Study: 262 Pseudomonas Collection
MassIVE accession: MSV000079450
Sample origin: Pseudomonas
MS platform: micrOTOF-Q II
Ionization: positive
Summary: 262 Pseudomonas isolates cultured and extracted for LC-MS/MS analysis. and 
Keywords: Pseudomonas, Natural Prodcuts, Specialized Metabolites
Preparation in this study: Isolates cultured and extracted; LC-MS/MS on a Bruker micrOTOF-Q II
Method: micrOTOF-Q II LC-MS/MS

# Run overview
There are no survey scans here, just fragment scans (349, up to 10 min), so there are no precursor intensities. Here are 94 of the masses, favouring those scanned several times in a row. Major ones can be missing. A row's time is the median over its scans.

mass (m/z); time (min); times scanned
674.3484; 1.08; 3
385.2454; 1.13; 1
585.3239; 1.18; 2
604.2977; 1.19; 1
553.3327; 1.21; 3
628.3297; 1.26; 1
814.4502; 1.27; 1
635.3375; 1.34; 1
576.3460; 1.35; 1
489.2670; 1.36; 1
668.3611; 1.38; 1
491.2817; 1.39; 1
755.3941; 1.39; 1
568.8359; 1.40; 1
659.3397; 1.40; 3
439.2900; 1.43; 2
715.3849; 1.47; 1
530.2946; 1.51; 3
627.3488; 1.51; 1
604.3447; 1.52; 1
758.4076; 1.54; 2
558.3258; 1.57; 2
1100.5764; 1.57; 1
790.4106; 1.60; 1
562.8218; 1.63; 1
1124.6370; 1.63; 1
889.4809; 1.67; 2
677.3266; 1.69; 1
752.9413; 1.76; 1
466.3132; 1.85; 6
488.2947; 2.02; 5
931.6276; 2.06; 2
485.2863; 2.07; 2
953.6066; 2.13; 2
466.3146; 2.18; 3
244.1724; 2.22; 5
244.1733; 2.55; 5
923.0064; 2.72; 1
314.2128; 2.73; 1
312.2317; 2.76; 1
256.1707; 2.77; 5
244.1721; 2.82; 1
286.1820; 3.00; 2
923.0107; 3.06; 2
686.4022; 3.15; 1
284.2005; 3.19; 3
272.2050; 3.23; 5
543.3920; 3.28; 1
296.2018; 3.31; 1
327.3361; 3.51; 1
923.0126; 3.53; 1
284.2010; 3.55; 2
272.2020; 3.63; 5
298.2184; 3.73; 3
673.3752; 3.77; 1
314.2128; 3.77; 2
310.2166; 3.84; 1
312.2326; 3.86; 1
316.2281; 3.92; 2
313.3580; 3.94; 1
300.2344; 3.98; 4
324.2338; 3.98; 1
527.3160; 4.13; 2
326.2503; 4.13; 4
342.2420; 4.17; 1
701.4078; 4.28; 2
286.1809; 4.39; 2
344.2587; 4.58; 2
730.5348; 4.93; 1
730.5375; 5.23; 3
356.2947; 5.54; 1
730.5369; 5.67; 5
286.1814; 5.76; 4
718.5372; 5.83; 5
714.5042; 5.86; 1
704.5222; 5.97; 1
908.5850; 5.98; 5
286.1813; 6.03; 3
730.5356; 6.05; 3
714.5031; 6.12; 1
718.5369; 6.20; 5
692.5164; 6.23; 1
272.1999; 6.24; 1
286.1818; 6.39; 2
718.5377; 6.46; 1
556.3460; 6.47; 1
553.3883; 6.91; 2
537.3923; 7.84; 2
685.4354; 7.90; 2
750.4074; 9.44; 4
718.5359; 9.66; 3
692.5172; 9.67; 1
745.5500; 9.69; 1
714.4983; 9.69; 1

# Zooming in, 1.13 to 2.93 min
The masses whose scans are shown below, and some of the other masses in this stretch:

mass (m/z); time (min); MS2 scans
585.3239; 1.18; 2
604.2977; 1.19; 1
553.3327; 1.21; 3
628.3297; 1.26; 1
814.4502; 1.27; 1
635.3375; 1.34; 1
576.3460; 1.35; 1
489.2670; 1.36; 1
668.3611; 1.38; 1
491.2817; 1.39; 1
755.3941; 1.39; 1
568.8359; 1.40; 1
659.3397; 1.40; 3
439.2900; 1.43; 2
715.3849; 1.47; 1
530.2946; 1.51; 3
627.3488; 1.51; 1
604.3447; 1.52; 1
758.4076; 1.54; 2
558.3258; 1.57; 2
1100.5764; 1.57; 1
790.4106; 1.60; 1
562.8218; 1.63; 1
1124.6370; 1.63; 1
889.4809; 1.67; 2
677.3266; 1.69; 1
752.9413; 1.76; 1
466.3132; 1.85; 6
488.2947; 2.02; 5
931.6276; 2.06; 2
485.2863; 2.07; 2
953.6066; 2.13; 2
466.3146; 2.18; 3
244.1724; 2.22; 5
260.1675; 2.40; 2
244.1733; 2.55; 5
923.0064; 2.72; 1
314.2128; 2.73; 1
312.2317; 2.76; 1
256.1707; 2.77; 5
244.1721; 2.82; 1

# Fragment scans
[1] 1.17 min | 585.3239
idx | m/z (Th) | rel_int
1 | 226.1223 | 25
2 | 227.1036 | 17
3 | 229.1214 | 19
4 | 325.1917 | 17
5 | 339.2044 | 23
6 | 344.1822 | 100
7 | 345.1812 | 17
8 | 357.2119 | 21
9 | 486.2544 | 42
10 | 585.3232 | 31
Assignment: Ion C26H45N6O9+, likely [M+H]+ of C26H44N6O9; structure open. Likely class: Carboxylic acids and derivatives. This scan alone may not settle the call.
Peak formulas, by exact mass: m/z 226.1223 C15H16NO+; m/z 486.2544 C21H36N5O8+ loss of C5H9NO; m/z 585.3232 C26H45N6O9+ precursor

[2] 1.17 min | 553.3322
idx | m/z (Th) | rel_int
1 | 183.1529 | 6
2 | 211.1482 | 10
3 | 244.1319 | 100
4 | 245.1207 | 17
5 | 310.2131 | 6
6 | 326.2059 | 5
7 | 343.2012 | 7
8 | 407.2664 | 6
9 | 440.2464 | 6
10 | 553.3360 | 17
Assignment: Tentative composition C26H45N6O7+.
Peak formulas, by exact mass: m/z 211.1482 C16H19+; m/z 407.2664 C21H35N4O4+ loss of C5H10N2O3; m/z 440.2464 C20H34N5O6+ loss of C6H11NO; m/z 553.3360 C26H45N6O7+ precursor
Chance of each structure for C26H44N6O7 [M+H]+: 0.21 CC(C)CC(N)C(=O)N1CCCC1C(=O)NC(C(=O)N1CCCC1C(=O)NC(CCC(N)=O)C(=O)O)C(C)C; 0.79 other

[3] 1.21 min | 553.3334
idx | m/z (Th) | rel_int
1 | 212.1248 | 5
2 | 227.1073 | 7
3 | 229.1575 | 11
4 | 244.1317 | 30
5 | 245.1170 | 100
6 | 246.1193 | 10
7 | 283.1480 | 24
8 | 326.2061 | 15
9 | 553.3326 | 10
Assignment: Ion C26H45N6O7+, likely [M+H]+ of C26H44N6O7; structure open. This scan alone may not settle the call.
Peak formulas, by exact mass: m/z 212.1248 C6H18N3O5+; m/z 229.1575 C16H21O+; m/z 553.3326 C26H45N6O7+ precursor

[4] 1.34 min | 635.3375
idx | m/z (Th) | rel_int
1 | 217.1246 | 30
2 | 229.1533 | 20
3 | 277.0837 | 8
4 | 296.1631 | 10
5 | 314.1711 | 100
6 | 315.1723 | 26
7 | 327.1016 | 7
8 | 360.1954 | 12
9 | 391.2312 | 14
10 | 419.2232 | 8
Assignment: Ion C30H47N6O9+, likely [M+H]+ of C30H46N6O9; structure open.
Peak formulas, by exact mass: m/z 217.1246 C14H17O2+; m/z 229.1533 C11H21N2O3+; m/z 314.1711 C14H24N3O5+
Chance of each structure for C30H46N6O9 [M+H]+: 0.10 CC(C)CC(NC(=O)C1CCCN1C(=O)C1CCC(=O)N1)C(=O)N1CCCC1C(=O)N1CCCC1C(=O)NC(C(=O)O)C(C)O (in silico); 0.03 CCC(C)C(NC(=O)C1CCCN1C(=O)C1CCC(=O)N1)C(=O)N1CCCC1C(=O)N1CCCC1C(=O)NC(C(=O)O)C(C)O (in silico); 0.87 other

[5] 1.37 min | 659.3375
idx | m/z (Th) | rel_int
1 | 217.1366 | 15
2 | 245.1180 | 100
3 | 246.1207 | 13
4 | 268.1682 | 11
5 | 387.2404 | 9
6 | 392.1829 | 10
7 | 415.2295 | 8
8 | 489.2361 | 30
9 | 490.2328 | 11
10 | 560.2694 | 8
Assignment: Likely CC(NC(=O)C(N)C(C)C)C(=O)N1CCCC1C(=O)NC(Cc1ccccc1)C(=O)N1CCCC1C(=O)NC(CCC(=O)O)C(=O)O or a close isomer (C32H46N6O9, [M+H]+). Likely class: Carboxylic acids and derivatives.
Peak formulas, by exact mass: m/z 490.2328 C23H32N5O7+ loss of C9H15NO2; m/z 560.2694 C27H38N5O8+ loss of C5H9NO

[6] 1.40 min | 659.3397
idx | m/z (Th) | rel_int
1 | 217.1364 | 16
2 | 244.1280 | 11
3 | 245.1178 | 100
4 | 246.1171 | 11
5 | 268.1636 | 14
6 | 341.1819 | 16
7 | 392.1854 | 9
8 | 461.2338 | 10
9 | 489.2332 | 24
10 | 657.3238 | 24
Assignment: Tentatively CC(NC(=O)C(N)C(C)C)C(=O)N1CCCC1C(=O)NC(Cc1ccccc1)C(=O)N1CCCC1C(=O)NC(CCC(=O)O)C(=O)O or a related isomer (C32H46N6O9, [M+H]+).
Peak formulas, by exact mass: m/z 246.1171 C8H16N5O4+

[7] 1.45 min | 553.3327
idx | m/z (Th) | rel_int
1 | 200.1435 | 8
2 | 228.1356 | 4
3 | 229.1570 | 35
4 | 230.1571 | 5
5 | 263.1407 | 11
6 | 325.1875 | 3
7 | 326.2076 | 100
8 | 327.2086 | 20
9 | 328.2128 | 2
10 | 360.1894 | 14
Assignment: Tentatively CCC(C)C(NC(=O)C(N)CC(N)=O)C(=O)N1CCCC1C(=O)N1CCCC1C(=O)NC(CC(C)C)C(=O)O or a related isomer (C26H44N6O7, [M+H]+). Likely class: Polypeptides.
Peak formulas, by exact mass: m/z 200.1435 C14H18N+
Chance of each structure for C26H44N6O7 [M+H]+: 0.36 CCC(C)C(NC(=O)C(N)CC(N)=O)C(=O)N1CCCC1C(=O)N1CCCC1C(=O)NC(CC(C)C)C(=O)O; 0.05 CCC(C)C(NC(=O)C1CCCN1C(=O)C1CCCN1C(=O)C(NC(=O)C(N)CC(N)=O)C(C)CC)C(=O)O (in silico); 0.03 CC(C)CC(NC(=O)C1CCCN1C(=O)C1CCCN1C(=O)C(NC(=O)C(N)CCC(N)=O)C(C)C)C(=O)O (in silico); 0.56 other

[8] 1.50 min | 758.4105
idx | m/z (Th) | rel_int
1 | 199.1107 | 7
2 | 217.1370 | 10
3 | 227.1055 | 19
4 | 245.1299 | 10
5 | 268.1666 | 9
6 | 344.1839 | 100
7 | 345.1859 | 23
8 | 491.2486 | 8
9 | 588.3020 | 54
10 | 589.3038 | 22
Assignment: Ion C37H56N7O10+, likely [M+H]+ of C37H55N7O10; structure open. Likely class: Carboxylic acids and derivatives.
Peak formulas, by exact mass: m/z 199.1107 C14H15O+
Chance of each structure for C37H55N7O10 [M+H]+: 0.22 CC(NC(=O)C(N)C(C)C)C(=O)N1CCCC1C(=O)NC(Cc1ccccc1)C(=O)N1CCCC1C(=O)NC(CCC(=O)O)C(=O)NC(C(=O)O)C(C)C (in silico); 0.78 other

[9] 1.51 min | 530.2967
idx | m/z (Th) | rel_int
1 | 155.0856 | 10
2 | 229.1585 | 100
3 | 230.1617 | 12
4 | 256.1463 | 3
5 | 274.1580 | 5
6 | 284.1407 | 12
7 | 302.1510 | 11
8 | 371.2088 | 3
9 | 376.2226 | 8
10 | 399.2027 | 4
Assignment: Tentatively CCC(C)C(NC(=O)C1CCCN1C(=O)CNC(=O)C1CCCN1C(=O)C(N)Cc1ccccc1)C(=O)O or a related isomer (C27H39N5O6, [M+H]+). Likely class: Polypeptides.
Peak formulas, by exact mass: m/z 155.0856 C12H11+; m/z 229.1585 C16H21O+; m/z 302.1510 C16H20N3O3+
Chance of each structure for C27H39N5O6 [M+H]+: 0.36 CCC(C)C(NC(=O)C1CCCN1C(=O)CNC(=O)C1CCCN1C(=O)C(N)Cc1ccccc1)C(=O)O; 0.08 CC(C)CC(NC(=O)C1CCCN1C(=O)CNC(=O)C1CCCN1C(=O)C(N)Cc1ccccc1)C(=O)O (in silico); 0.04 CCC(C)C(NC(=O)C1CCCN1C(=O)C(Cc1ccccc1)NC(=O)C1CCCN1C(=O)CN)C(=O)O; 0.52 other

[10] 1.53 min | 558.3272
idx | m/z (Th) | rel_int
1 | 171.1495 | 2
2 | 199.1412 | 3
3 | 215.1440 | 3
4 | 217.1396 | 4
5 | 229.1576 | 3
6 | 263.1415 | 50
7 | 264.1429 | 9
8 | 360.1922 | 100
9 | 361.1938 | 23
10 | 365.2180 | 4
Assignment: Likely CC(C)C(N)C(=O)NC(C(=O)N1CCCC1C(=O)N1CCCC1C(=O)NC(Cc1ccccc1)C(=O)O)C(C)C or a close isomer (C29H43N5O6, [M+H]+). Likely class: Polypeptides.
Peak formulas, by exact mass: m/z 360.1922 C19H26N3O4+ loss of C10H18N2O2

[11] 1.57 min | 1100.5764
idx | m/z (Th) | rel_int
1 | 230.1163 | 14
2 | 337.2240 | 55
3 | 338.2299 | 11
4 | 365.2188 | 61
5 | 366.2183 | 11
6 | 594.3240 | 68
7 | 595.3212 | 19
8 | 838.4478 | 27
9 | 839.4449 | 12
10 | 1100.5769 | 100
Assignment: Composition C55H78N11O13+; not identified further. Likely class: Carboxylic acids and derivatives.

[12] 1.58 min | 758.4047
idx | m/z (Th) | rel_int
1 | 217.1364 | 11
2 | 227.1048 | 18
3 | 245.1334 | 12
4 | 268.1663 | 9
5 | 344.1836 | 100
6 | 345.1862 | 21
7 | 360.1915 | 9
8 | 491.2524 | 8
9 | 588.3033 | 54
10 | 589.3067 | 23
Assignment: Ion C37H56N7O10+, likely [M+H]+ of C37H55N7O10; structure open. Likely class: Carboxylic acids and derivatives.
Peak formulas, by exact mass: m/z 268.1663 C13H22N3O3+
Chance of each structure for C37H55N7O10 [M+H]+: 0.22 CC(NC(=O)C(N)C(C)C)C(=O)N1CCCC1C(=O)NC(Cc1ccccc1)C(=O)N1CCCC1C(=O)NC(CCC(=O)O)C(=O)NC(C(=O)O)C(C)C (in silico); 0.78 other

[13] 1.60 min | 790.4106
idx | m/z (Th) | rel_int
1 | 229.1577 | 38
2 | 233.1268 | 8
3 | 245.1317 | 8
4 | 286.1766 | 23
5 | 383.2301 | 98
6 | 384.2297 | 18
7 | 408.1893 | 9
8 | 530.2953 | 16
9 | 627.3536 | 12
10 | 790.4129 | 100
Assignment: Tentatively CCC(C)C(NC(=O)C1CCCN1C(=O)CNC(=O)C1CCCN1C(=O)C(Cc1ccccc1)NC(=O)C1CCCN1C(=O)C(N)Cc1ccc(O)cc1)C(=O)O or a related isomer (C41H55N7O9, [M+H]+).
Peak formulas, by exact mass: m/z 229.1577 C16H21O+; m/z 245.1317 C19H17+; m/z 790.4129 C41H56N7O9+ precursor

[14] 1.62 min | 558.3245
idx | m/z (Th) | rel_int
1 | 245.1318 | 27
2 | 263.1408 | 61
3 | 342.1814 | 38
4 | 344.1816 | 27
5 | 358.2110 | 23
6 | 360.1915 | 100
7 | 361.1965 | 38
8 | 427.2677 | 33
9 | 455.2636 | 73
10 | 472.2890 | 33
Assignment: Likely CC(C)C(N)C(=O)NC(C(=O)N1CCCC1C(=O)N1CCCC1C(=O)NC(Cc1ccccc1)C(=O)O)C(C)C or a close isomer (C29H43N5O6, [M+H]+). Likely class: Polypeptides. This scan alone may not settle the call.
Peak formulas, by exact mass: m/z 245.1318 C19H17+; m/z 342.1814 C19H24N3O3+; m/z 455.2636 C25H35N4O4+ loss of C4H9NO2; m/z 472.2890 C25H38N5O4+ loss of C4H6O2

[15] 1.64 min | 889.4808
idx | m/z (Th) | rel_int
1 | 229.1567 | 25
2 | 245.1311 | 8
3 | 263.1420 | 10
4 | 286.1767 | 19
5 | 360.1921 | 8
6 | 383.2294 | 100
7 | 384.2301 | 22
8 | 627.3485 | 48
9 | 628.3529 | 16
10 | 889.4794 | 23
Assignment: Tentatively CCC(C)C(NC(=O)C1CCCN1C(=O)CNC(=O)C1CCCN1C(=O)C(Cc1ccccc1)NC(=O)C1CCCN1C(=O)C(Cc1ccc(O)cc1)NC(=O)C(N)C(C)C)C(=O)O or a related isomer (C46H64N8O10, [M+H]+).
Chance of each structure for C46H64N8O10 [M+H]+: 0.38 CCC(C)C(NC(=O)C1CCCN1C(=O)CNC(=O)C1CCCN1C(=O)C(Cc1ccccc1)NC(=O)C1CCCN1C(=O)C(Cc1ccc(O)cc1)NC(=O)C(N)C(C)C)C(=O)O; 0.62 other

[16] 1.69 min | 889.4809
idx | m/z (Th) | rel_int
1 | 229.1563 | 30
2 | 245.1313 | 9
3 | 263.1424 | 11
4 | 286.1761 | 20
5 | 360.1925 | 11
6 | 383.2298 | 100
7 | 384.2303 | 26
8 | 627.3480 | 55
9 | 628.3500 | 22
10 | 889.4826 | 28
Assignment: Tentatively CCC(C)C(NC(=O)C1CCCN1C(=O)CNC(=O)C1CCCN1C(=O)C(Cc1ccccc1)NC(=O)C1CCCN1C(=O)C(Cc1ccc(O)cc1)NC(=O)C(N)C(C)C)C(=O)O or a related isomer (C46H64N8O10, [M+H]+). Likely class: Carboxylic acids and derivatives.
Peak formulas, by exact mass: m/z 263.1424 C19H19O+; m/z 889.4826 C46H65N8O10+ precursor
Chance of each structure for C46H64N8O10 [M+H]+: 0.38 CCC(C)C(NC(=O)C1CCCN1C(=O)CNC(=O)C1CCCN1C(=O)C(Cc1ccccc1)NC(=O)C1CCCN1C(=O)C(Cc1ccc(O)cc1)NC(=O)C(N)C(C)C)C(=O)O; 0.62 other

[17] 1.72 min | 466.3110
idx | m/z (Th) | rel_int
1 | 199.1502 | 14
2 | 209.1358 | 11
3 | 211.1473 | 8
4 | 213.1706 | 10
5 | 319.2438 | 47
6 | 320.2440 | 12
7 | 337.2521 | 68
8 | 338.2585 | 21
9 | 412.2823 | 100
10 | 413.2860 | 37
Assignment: Tentatively glycocholic acid, CC(CCC(=O)NCC(=O)O)C1CCC2C3C(O)CC4CC(O)CCC4(C)C3CC(O)C12C (C26H43NO6, [M+H]+). Likely class: Steroids and steroid derivatives.
Peak formulas, by exact mass: m/z 199.1502 C15H19+; m/z 211.1473 C16H19+; m/z 319.2438 C24H31+; m/z 320.2440 C16H34NO5+ loss of C10H10O; m/z 337.2521 C24H33O+; m/z 412.2823 C26H38NO3+ loss of 3 H2O
Chance of each structure for C26H43NO6 [M+H]+: 0.54 glycocholic acid, CC(CCC(=O)NCC(=O)O)C1CCC2C3C(O)CC4CC(O)CCC4(C)C3CC(O)C12C; 0.13 CC(CCC(=O)NCC(=O)O)C1CCC2C3(O)CCC4CC(O)CCC4(C)C3CC(O)C12C; 0.03 CC(CCC(=O)NCC(=O)O)C1CCC2C3CC(O)C4CC(O)CCC4(C)C3CC(O)C12C; 0.30 other

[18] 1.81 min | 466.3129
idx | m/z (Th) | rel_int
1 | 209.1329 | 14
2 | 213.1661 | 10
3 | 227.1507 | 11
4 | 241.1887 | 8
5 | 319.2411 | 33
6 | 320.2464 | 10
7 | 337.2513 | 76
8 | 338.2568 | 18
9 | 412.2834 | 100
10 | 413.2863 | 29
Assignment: Tentatively glycocholic acid, CC(CCC(=O)NCC(=O)O)C1CCC2C3C(O)CC4CC(O)CCC4(C)C3CC(O)C12C (C26H43NO6, [M+H]+). Likely class: Steroids and steroid derivatives.
Peak formulas, by exact mass: m/z 209.1329 C16H17+; m/z 213.1661 C16H21+; m/z 319.2411 C24H31+; m/z 337.2513 C24H33O+; m/z 412.2834 C26H38NO3+ loss of 3 H2O
Chance of each structure for C26H43NO6 [M+H]+: 0.55 glycocholic acid, CC(CCC(=O)NCC(=O)O)C1CCC2C3C(O)CC4CC(O)CCC4(C)C3CC(O)C12C; 0.13 CC(CCC(=O)NCC(=O)O)C1CCC2C3(O)CCC4CC(O)CCC4(C)C3CC(O)C12C; 0.03 CC(CCC(=O)NCC(=O)O)C1CCC2C3CC(O)C4CC(O)CCC4(C)C3CC(O)C12C; 0.29 other

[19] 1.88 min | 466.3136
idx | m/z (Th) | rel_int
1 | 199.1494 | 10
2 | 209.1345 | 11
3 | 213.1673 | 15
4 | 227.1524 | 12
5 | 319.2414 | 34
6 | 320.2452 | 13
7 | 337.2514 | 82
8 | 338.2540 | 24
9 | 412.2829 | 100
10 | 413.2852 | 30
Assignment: Tentatively glycocholic acid, CC(CCC(=O)NCC(=O)O)C1CCC2C3C(O)CC4CC(O)CCC4(C)C3CC(O)C12C (C26H43NO6, [M+H]+). Likely class: Steroids and steroid derivatives.
Peak formulas, by exact mass: m/z 199.1494 C15H19+; m/z 209.1345 C16H17+; m/z 319.2414 C24H31+; m/z 337.2514 C24H33O+; m/z 412.2829 C26H38NO3+ loss of 3 H2O
Chance of each structure for C26H43NO6 [M+H]+: 0.54 glycocholic acid, CC(CCC(=O)NCC(=O)O)C1CCC2C3C(O)CC4CC(O)CCC4(C)C3CC(O)C12C; 0.13 CC(CCC(=O)NCC(=O)O)C1CCC2C3(O)CCC4CC(O)CCC4(C)C3CC(O)C12C; 0.03 CC(CCC(=O)NCC(=O)O)C1CCC2C3CC(O)C4CC(O)CCC4(C)C3CC(O)C12C; 0.30 other

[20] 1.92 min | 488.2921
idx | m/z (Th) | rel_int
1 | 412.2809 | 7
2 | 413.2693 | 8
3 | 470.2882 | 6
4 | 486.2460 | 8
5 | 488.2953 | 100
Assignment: Likely glycocholic acid, CC(CCC(=O)NCC(=O)O)C1CCC2C3C(O)CC4CC(O)CCC4(C)C3CC(O)C12C or a close isomer (C26H43NO6, [M+Na]+). Likely class: Steroids and steroid derivatives.
Peak formulas, by exact mass: m/z 470.2882 C26H41NNaO5+ loss of H2O; m/z 488.2953 C26H43NNaO6+ precursor

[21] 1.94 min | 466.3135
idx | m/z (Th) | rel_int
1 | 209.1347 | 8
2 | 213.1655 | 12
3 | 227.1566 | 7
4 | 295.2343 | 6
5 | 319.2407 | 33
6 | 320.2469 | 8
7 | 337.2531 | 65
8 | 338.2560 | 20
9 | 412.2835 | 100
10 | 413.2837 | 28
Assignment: Tentatively glycocholic acid, CC(CCC(=O)NCC(=O)O)C1CCC2C3C(O)CC4CC(O)CCC4(C)C3CC(O)C12C (C26H43NO6, [M+H]+). Likely class: Steroids and steroid derivatives.
Peak formulas, by exact mass: m/z 209.1347 C16H17+; m/z 213.1655 C16H21+; m/z 319.2407 C24H31+; m/z 337.2531 C24H33O+; m/z 412.2835 C26H38NO3+ loss of 3 H2O
Chance of each structure for C26H43NO6 [M+H]+: 0.54 glycocholic acid, CC(CCC(=O)NCC(=O)O)C1CCC2C3C(O)CC4CC(O)CCC4(C)C3CC(O)C12C; 0.13 CC(CCC(=O)NCC(=O)O)C1CCC2C3(O)CCC4CC(O)CCC4(C)C3CC(O)C12C; 0.03 CC(CCC(=O)NCC(=O)O)C1CCC2C3CC(O)C4CC(O)CCC4(C)C3CC(O)C12C; 0.30 other

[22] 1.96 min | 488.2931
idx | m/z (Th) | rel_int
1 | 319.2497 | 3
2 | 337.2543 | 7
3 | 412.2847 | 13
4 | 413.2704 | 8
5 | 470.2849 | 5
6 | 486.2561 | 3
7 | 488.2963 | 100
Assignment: Likely glycocholic acid, CC(CCC(=O)NCC(=O)O)C1CCC2C3C(O)CC4CC(O)CCC4(C)C3CC(O)C12C or a close isomer (C26H43NO6, [M+Na]+). Likely class: Steroids and steroid derivatives.
Peak formulas, by exact mass: m/z 319.2497 C17H35O5+ loss of C9H8NNaO; m/z 337.2543 C24H33O+; m/z 470.2849 C26H41NNaO5+ loss of H2O; m/z 488.2963 C26H43NNaO6+ precursor
Chance of each structure for C26H43NO6 [M+Na]+: 0.12 glycocholic acid, CC(CCC(=O)NCC(=O)O)C1CCC2C3C(O)CC4CC(O)CCC4(C)C3CC(O)C12C; 0.11 CC(CCC(=O)NCC(=O)O)C1CCC2C3CC(O)C4CC(O)CCC4(C)C3CC(O)C12C; 0.09 CC(CCC(=O)NCC(=O)O)C1CCC2C3(O)CCC4CC(O)CCC4(C)C3CC(O)C12C; 0.68 other

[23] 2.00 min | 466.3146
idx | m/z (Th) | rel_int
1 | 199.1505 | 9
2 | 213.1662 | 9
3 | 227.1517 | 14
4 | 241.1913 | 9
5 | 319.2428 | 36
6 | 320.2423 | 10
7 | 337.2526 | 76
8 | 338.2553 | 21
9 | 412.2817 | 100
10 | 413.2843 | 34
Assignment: Tentatively glycocholic acid, CC(CCC(=O)NCC(=O)O)C1CCC2C3C(O)CC4CC(O)CCC4(C)C3CC(O)C12C (C26H43NO6, [M+H]+). Likely class: Steroids and steroid derivatives.
Peak formulas, by exact mass: m/z 199.1505 C15H19+; m/z 213.1662 C16H21+; m/z 319.2428 C24H31+; m/z 320.2423 C16H34NO5+ loss of C10H10O; m/z 337.2526 C24H33O+
Chance of each structure for C26H43NO6 [M+H]+: 0.55 glycocholic acid, CC(CCC(=O)NCC(=O)O)C1CCC2C3C(O)CC4CC(O)CCC4(C)C3CC(O)C12C; 0.13 CC(CCC(=O)NCC(=O)O)C1CCC2C3(O)CCC4CC(O)CCC4(C)C3CC(O)C12C; 0.03 CC(CCC(=O)NCC(=O)O)C1CCC2C3CC(O)C4CC(O)CCC4(C)C3CC(O)C12C; 0.29 other

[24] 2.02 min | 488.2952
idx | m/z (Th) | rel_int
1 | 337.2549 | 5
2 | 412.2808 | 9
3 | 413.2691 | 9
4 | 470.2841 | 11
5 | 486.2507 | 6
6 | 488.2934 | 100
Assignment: Likely glycocholic acid, CC(CCC(=O)NCC(=O)O)C1CCC2C3C(O)CC4CC(O)CCC4(C)C3CC(O)C12C or a close isomer (C26H43NO6, [M+Na]+). Likely class: Steroids and steroid derivatives.
Peak formulas, by exact mass: m/z 470.2841 C26H41NNaO5+ loss of H2O; m/z 488.2934 C26H43NNaO6+ precursor

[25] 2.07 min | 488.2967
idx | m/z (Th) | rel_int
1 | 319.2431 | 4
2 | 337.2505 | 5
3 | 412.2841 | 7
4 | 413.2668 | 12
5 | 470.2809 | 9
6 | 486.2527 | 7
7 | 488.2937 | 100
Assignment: Tentatively glycocholic acid, CC(CCC(=O)NCC(=O)O)C1CCC2C3C(O)CC4CC(O)CCC4(C)C3CC(O)C12C (C26H43NO6, [M+Na]+). Likely class: Steroids and steroid derivatives.
Peak formulas, by exact mass: m/z 413.2668 C24H38NaO4+ loss of C2H5NO2; m/z 488.2937 C26H43NNaO6+ precursor
Chance of each structure for C26H43NO6 [M+Na]+: 0.60 glycocholic acid, CC(CCC(=O)NCC(=O)O)C1CCC2C3C(O)CC4CC(O)CCC4(C)C3CC(O)C12C; 0.04 CC(CCC(=O)NCC(=O)O)C1CCC2C3(O)CCC4CC(O)CCC4(C)C3CC(O)C12C; 0.36 other

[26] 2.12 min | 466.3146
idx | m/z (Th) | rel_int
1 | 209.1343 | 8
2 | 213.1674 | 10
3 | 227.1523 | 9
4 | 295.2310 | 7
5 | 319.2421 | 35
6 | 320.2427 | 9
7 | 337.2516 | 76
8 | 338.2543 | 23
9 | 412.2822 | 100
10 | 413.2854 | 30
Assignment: Tentatively glycocholic acid, CC(CCC(=O)NCC(=O)O)C1CCC2C3C(O)CC4CC(O)CCC4(C)C3CC(O)C12C (C26H43NO6, [M+H]+). Likely class: Steroids and steroid derivatives.
Peak formulas, by exact mass: m/z 209.1343 C16H17+; m/z 319.2421 C24H31+; m/z 337.2516 C24H33O+; m/z 412.2822 C26H38NO3+ loss of 3 H2O
Chance of each structure for C26H43NO6 [M+H]+: 0.55 glycocholic acid, CC(CCC(=O)NCC(=O)O)C1CCC2C3C(O)CC4CC(O)CCC4(C)C3CC(O)C12C; 0.13 CC(CCC(=O)NCC(=O)O)C1CCC2C3(O)CCC4CC(O)CCC4(C)C3CC(O)C12C; 0.03 CC(CCC(=O)NCC(=O)O)C1CCC2C3CC(O)C4CC(O)CCC4(C)C3CC(O)C12C; 0.29 other

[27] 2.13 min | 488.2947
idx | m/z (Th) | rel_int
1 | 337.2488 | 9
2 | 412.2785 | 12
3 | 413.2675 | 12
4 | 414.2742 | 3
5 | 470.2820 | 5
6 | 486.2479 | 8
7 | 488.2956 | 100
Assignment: Composition C26H43NNaO6+; not identified further.

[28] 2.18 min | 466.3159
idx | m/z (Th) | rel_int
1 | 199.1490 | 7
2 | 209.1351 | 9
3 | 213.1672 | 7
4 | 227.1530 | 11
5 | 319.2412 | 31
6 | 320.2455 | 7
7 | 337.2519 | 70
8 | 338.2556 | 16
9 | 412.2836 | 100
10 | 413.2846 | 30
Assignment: Tentatively glycocholic acid, CC(CCC(=O)NCC(=O)O)C1CCC2C3C(O)CC4CC(O)CCC4(C)C3CC(O)C12C (C26H43NO6, [M+H]+). Likely class: Steroids and steroid derivatives.
Peak formulas, by exact mass: m/z 199.1490 C15H19+; m/z 319.2412 C24H31+; m/z 337.2519 C24H33O+; m/z 412.2836 C26H38NO3+ loss of 3 H2O
Chance of each structure for C26H43NO6 [M+H]+: 0.55 glycocholic acid, CC(CCC(=O)NCC(=O)O)C1CCC2C3C(O)CC4CC(O)CCC4(C)C3CC(O)C12C; 0.13 CC(CCC(=O)NCC(=O)O)C1CCC2C3(O)CCC4CC(O)CCC4(C)C3CC(O)C12C; 0.03 CC(CCC(=O)NCC(=O)O)C1CCC2C3CC(O)C4CC(O)CCC4(C)C3CC(O)C12C; 0.29 other

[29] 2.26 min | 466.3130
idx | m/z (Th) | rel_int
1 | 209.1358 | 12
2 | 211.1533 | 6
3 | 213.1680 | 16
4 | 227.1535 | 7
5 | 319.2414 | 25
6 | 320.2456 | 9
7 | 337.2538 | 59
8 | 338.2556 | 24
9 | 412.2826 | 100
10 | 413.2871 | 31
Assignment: Tentatively glycocholic acid, CC(CCC(=O)NCC(=O)O)C1CCC2C3C(O)CC4CC(O)CCC4(C)C3CC(O)C12C (C26H43NO6, [M+H]+).
Peak formulas, by exact mass: m/z 319.2414 C24H31+; m/z 337.2538 C24H33O+; m/z 412.2826 C26H38NO3+ loss of 3 H2O
Chance of each structure for C26H43NO6 [M+H]+: 0.54 glycocholic acid, CC(CCC(=O)NCC(=O)O)C1CCC2C3C(O)CC4CC(O)CCC4(C)C3CC(O)C12C; 0.13 CC(CCC(=O)NCC(=O)O)C1CCC2C3(O)CCC4CC(O)CCC4(C)C3CC(O)C12C; 0.03 CC(CCC(=O)NCC(=O)O)C1CCC2C3CC(O)C4CC(O)CCC4(C)C3CC(O)C12C; 0.30 other

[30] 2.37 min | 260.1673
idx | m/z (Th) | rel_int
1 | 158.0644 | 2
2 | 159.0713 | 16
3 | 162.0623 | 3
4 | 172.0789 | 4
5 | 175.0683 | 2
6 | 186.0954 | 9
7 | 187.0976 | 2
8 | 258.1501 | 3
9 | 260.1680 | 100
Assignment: Likely calcium adduct ion: CaC15H26N+.

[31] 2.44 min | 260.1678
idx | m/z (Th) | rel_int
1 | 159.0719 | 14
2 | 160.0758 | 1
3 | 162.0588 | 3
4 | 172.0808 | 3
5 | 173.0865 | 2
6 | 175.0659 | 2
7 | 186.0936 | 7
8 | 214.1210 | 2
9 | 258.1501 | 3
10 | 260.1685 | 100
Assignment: Likely calcium adduct ion: CaC15H26N+.

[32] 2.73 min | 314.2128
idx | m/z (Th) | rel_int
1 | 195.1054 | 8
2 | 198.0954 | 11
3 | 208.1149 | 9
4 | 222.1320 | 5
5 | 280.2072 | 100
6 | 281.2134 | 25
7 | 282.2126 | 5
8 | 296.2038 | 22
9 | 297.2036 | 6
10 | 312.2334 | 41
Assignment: Tentative composition C20H28NO2+. This scan alone may not settle the call.

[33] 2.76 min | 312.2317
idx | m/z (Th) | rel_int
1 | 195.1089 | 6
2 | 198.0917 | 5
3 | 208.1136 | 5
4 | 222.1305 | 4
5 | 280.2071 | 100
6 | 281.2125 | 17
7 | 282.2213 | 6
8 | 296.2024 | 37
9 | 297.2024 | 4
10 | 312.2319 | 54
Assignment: Tentative composition C21H30NO+.
Peak formulas, by exact mass: m/z 198.0917 C13H12NO+ loss of C8H18; m/z 280.2071 C20H26N+ loss of CH4O; m/z 282.2213 C20H28N+ loss of CH2O; m/z 296.2024 C20H26NO+ loss of CH4; m/z 312.2319 C21H30NO+ precursor

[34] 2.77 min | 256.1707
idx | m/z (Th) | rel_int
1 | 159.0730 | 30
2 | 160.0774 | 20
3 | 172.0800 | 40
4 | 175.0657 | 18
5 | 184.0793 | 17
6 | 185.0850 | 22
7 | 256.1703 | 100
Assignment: Composition C17H22NO+; not identified further. This scan alone may not settle the call.

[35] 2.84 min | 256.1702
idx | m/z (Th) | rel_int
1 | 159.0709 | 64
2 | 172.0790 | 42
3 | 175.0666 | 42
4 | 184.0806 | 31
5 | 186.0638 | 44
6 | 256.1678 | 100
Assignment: Composition C17H22NO+; not identified further. This scan alone may not settle the call. Some main peaks are unassigned, so the spectrum may be mixed.

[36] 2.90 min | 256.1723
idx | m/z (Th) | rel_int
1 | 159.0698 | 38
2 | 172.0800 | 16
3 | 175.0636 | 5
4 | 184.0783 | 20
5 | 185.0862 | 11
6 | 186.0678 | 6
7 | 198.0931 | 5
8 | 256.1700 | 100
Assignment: Composition C17H22NO+; not identified further.

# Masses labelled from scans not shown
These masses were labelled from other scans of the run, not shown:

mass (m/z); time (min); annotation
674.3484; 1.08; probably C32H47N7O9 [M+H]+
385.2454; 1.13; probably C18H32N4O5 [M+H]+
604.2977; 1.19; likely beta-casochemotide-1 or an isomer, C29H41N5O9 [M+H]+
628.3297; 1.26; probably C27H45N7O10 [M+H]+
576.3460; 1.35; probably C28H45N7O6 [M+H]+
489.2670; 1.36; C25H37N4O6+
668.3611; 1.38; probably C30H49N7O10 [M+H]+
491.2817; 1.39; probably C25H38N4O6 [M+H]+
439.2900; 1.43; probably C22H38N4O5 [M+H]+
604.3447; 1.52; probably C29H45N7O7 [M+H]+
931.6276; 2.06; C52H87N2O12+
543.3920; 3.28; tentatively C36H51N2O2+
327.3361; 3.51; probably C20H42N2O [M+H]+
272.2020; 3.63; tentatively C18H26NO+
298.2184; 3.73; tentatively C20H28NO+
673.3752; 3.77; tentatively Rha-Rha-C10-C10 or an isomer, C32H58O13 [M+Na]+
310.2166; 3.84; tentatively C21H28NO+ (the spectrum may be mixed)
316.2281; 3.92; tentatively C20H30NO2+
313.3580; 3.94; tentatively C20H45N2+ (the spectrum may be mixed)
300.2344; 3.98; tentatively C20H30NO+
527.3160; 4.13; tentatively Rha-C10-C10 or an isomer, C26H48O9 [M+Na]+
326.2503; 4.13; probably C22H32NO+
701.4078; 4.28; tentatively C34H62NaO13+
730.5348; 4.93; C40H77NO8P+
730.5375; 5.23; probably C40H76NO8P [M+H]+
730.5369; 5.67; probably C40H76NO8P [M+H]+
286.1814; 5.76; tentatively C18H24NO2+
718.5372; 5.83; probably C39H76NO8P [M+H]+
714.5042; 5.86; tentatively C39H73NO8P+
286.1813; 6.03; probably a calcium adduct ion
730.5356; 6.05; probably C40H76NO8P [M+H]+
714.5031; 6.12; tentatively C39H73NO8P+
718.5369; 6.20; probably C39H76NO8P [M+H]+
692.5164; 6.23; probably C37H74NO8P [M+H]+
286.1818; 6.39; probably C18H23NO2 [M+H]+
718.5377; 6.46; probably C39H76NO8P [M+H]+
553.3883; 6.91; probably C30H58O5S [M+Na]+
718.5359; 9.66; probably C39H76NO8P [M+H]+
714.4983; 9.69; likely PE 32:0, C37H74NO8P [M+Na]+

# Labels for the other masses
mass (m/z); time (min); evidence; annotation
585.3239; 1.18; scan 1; probably C26H44N6O9 [M+H]+
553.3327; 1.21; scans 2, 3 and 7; tentatively CCC(C)C(NC(=O)C(N)CC(N)=O)C(=O)N1CCCC1C(=O)N1CCCC1C(=O)NC(CC(C)C)C(=O)O or an isomer, C26H44N6O7 [M+H]+
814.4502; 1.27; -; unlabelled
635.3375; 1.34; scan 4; probably C30H46N6O9 [M+H]+
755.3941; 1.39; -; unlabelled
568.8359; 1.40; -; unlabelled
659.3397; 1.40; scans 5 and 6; likely CC(NC(=O)C(N)C(C)C)C(=O)N1CCCC1C(=O)NC(Cc1ccccc1)C(=O)N1CCCC1C(=O)NC(CCC(=O)O)C(=O)O or an isomer, C32H46N6O9 [M+H]+
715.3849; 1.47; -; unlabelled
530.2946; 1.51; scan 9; tentatively CCC(C)C(NC(=O)C1CCCN1C(=O)CNC(=O)C1CCCN1C(=O)C(N)Cc1ccccc1)C(=O)O or an isomer, C27H39N5O6 [M+H]+
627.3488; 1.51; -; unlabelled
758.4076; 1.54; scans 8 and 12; probably C37H55N7O10 [M+H]+
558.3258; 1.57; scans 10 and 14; likely CC(C)C(N)C(=O)NC(C(=O)N1CCCC1C(=O)N1CCCC1C(=O)NC(Cc1ccccc1)C(=O)O)C(C)C or an isomer, C29H43N5O6 [M+H]+
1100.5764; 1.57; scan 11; C55H78N11O13+
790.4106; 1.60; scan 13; tentatively CCC(C)C(NC(=O)C1CCCN1C(=O)CNC(=O)C1CCCN1C(=O)C(Cc1ccccc1)NC(=O)C1CCCN1C(=O)C(N)Cc1ccc(O)cc1)C(=O)O or an isomer, C41H55N7O9 [M+H]+
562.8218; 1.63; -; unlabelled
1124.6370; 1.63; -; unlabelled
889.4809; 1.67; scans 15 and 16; tentatively CCC(C)C(NC(=O)C1CCCN1C(=O)CNC(=O)C1CCCN1C(=O)C(Cc1ccccc1)NC(=O)C1CCCN1C(=O)C(Cc1ccc(O)cc1)NC(=O)C(N)C(C)C)C(=O)O or an isomer, C46H64N8O10 [M+H]+
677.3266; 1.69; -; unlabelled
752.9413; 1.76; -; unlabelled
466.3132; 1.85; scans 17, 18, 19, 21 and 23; tentatively glycocholic acid, C26H43NO6 [M+H]+
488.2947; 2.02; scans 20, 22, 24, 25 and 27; likely glycocholic acid or an isomer, C26H43NO6 [M+Na]+
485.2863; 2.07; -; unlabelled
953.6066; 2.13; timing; probably [2M+Na]+ of the molecule that gives 466.3146 (tentatively glycocholic acid)
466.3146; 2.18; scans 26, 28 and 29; tentatively glycocholic acid, C26H43NO6 [M+H]+
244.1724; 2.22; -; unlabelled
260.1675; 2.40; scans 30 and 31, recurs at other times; probably a calcium adduct ion (perhaps background, or a peak's tail)
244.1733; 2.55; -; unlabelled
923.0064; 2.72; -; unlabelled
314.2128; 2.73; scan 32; tentatively C20H28NO2+
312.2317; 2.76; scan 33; tentatively C21H30NO+
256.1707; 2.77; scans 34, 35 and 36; probably C17H22NO+
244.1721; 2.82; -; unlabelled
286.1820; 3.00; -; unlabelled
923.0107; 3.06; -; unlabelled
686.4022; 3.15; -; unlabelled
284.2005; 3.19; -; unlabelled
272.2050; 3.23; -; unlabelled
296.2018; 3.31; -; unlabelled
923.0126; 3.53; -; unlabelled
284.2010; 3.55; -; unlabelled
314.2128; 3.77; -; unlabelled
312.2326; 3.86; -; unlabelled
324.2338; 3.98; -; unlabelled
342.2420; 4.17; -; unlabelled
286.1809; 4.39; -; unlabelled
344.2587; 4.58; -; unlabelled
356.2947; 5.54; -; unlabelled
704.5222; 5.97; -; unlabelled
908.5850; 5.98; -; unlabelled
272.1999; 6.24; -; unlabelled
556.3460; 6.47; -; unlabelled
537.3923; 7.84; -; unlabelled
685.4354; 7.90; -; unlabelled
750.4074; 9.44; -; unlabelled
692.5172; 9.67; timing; probably [M+H]+ of the molecule that gives 714.4983 (likely PE 32:0)
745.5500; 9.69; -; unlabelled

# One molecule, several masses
- At 2.18 min, 2 masses probably come from one molecule, tentatively glycocholic acid (C26H43NO6): 466.3146 [M+H]+ and 953.6066 [2M+Na]+.
- At 9.69 min, 2 masses probably come from one molecule, likely PE 32:0 (C37H74NO8P): 714.4983 [M+Na]+ and 692.5172 [M+H]+.